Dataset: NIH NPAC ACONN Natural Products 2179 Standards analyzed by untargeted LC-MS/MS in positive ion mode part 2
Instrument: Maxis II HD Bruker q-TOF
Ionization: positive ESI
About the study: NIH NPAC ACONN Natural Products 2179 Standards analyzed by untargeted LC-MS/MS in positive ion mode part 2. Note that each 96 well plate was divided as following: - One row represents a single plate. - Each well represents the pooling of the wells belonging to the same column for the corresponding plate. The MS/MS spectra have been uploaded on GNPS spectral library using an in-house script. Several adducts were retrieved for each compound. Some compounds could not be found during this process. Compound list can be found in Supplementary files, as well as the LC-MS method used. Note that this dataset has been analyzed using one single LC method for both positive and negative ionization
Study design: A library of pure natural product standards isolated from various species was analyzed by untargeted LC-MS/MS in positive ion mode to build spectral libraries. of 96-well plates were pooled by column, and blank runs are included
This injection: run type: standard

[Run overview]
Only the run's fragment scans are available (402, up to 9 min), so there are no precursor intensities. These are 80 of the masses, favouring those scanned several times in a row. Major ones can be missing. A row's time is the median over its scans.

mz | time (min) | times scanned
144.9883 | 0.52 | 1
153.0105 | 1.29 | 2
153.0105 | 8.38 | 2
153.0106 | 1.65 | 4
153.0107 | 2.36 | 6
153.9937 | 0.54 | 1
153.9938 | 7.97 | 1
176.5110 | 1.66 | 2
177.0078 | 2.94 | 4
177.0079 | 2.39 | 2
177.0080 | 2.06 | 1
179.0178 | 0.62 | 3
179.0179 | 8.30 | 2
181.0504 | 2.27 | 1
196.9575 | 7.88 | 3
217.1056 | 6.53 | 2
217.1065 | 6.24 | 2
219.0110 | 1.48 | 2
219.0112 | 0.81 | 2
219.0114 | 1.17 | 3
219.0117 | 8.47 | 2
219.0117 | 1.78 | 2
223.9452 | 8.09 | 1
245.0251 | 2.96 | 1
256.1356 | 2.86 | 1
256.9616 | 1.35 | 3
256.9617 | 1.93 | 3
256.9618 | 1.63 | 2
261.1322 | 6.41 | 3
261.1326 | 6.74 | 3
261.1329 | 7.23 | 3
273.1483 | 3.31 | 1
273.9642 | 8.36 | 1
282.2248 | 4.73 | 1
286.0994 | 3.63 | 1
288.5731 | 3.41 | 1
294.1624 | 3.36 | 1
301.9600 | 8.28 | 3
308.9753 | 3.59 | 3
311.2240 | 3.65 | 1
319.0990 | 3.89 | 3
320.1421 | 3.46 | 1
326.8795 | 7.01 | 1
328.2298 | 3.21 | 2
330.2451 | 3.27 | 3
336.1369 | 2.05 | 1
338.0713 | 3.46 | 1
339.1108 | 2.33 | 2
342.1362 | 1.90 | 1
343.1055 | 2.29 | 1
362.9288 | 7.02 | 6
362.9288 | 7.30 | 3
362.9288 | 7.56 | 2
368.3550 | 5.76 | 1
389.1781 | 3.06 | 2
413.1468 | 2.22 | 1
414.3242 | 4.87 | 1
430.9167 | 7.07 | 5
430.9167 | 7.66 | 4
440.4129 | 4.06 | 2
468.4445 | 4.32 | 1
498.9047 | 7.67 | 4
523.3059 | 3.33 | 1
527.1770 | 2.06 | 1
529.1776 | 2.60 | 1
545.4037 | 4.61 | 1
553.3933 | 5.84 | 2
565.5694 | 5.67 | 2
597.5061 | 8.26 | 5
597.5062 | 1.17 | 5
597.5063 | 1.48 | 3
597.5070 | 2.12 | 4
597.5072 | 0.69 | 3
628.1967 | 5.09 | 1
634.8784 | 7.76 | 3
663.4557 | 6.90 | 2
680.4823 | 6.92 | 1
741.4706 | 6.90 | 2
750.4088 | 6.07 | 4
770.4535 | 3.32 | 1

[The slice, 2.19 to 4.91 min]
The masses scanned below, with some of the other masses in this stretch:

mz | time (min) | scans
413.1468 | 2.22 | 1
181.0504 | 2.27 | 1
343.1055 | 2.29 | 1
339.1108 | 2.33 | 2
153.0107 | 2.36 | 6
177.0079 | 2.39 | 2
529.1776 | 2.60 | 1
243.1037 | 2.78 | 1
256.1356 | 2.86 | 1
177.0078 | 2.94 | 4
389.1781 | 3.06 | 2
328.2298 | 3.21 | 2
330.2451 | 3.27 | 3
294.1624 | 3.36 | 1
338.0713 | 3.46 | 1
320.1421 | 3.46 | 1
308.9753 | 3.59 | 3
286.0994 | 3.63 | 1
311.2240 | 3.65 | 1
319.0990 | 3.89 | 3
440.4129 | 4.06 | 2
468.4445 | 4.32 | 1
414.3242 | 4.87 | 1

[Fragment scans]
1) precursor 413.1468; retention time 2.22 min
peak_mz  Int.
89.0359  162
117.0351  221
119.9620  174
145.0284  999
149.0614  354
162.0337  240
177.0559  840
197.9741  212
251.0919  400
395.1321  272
Cnidioside B methyl ester, COC(=O)CCc1cc2ccoc2c(OC)c1OC1OC(CO)C(O)C(O)C1O or a close isomer (C19H24O10, [M+H]+). Confidence 1.00. Class: Organooxygen compounds.

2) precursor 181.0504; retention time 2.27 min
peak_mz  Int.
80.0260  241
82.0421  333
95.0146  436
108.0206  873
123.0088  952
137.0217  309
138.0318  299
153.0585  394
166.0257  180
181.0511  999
Composition C9H9O4+; not identified further. Confidence 1.00. Class: Benzene and substituted derivatives.

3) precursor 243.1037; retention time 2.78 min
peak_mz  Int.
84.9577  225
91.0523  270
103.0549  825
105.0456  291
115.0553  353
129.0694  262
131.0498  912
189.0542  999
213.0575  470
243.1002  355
Composition C15H15O3+; not identified further. Confidence 0.91. Class: Coumarins and derivatives.
Structure candidates, most likely first:
- Auraptenol, C=C(C)C(O)Cc1c(OC)ccc2ccc(=O)oc12 as [M+H-H2O]+: 0.07
- 8-(2,3-dihydroxypentyl)-7-methoxychromen-2-one, CCC(O)C(O)Cc1c(OC)ccc2ccc(=O)oc12 as [M+H-2H2O]+: 0.03
- other: 0.90

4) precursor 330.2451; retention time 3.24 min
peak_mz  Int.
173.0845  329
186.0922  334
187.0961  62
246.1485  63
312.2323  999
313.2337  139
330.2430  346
Ion C21H32NO2+, likely [M+H]+ of C21H31NO2; structure open. Confidence 0.98. Class: Quinolines and derivatives.

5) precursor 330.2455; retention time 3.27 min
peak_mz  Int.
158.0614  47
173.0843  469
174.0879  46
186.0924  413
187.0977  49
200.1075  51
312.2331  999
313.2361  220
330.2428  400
Ion C21H32NO2+, likely [M+H]+ of C21H31NO2; structure open. Confidence 0.98. Class: Quinolines and derivatives.

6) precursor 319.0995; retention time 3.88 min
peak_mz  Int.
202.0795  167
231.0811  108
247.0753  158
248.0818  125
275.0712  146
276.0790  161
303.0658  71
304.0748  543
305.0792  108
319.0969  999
Ion C20H15O4+, likely [M+H]+ of C20H14O4; structure open. Confidence 0.92. Class: Angucyclines.

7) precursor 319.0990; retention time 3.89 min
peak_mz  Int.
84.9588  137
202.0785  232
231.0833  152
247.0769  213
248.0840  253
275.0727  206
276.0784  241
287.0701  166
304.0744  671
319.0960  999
Ion C20H15O4+, likely [M+H]+ of C20H14O4; structure open. Confidence 0.92. Class: Angucyclines.

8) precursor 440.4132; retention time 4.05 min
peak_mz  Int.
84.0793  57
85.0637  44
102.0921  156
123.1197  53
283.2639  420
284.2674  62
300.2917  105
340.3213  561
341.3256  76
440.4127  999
Ion C27H54NO3+, likely [M+H]+ of C27H53NO3; structure open. Confidence 0.94.
Structure candidates for C27H53NO3 [M+H]+, most likely first:
- CCCCCCCCCCCCCCCC(=O)OCCN1C(C)(C)CC(O)CC1(C)C (in silico): 0.20
- other: 0.80

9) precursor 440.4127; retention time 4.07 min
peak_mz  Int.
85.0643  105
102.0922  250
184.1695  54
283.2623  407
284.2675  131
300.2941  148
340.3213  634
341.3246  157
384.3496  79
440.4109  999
Ion C27H54NO3+, likely [M+H]+ of C27H53NO3; structure open. Confidence 0.90.
Structure candidates for C27H53NO3 [M+H]+, most likely first:
- CCCCCCCCCCCCCCCC(=O)OCCN1C(C)(C)CC(O)CC1(C)C (in silico): 0.20
- other: 0.80

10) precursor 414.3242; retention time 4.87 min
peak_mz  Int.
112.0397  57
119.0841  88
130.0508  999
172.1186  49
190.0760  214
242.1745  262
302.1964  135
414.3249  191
Ion C23H44NO5+, likely [M+H]+ of C23H43NO5; structure open. Confidence 0.92.

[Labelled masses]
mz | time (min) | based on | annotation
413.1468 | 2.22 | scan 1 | Cnidioside B methyl ester or an isomer, C19H24O10 [M+H]+
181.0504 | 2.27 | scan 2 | C9H9O4+
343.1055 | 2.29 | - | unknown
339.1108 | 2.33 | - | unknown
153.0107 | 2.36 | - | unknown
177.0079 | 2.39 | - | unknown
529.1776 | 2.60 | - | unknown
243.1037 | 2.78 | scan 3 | C15H15O3+
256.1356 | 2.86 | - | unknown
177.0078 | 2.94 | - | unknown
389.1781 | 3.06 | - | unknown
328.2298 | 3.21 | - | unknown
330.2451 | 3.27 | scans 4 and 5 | probably C21H31NO2 [M+H]+
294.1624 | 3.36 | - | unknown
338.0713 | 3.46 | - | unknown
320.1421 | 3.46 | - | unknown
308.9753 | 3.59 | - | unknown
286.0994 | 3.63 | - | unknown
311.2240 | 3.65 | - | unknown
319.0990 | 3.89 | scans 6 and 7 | probably C20H14O4 [M+H]+
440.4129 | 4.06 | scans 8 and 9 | probably C27H53NO3 [M+H]+
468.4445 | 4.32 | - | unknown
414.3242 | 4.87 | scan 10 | probably C23H43NO5 [M+H]+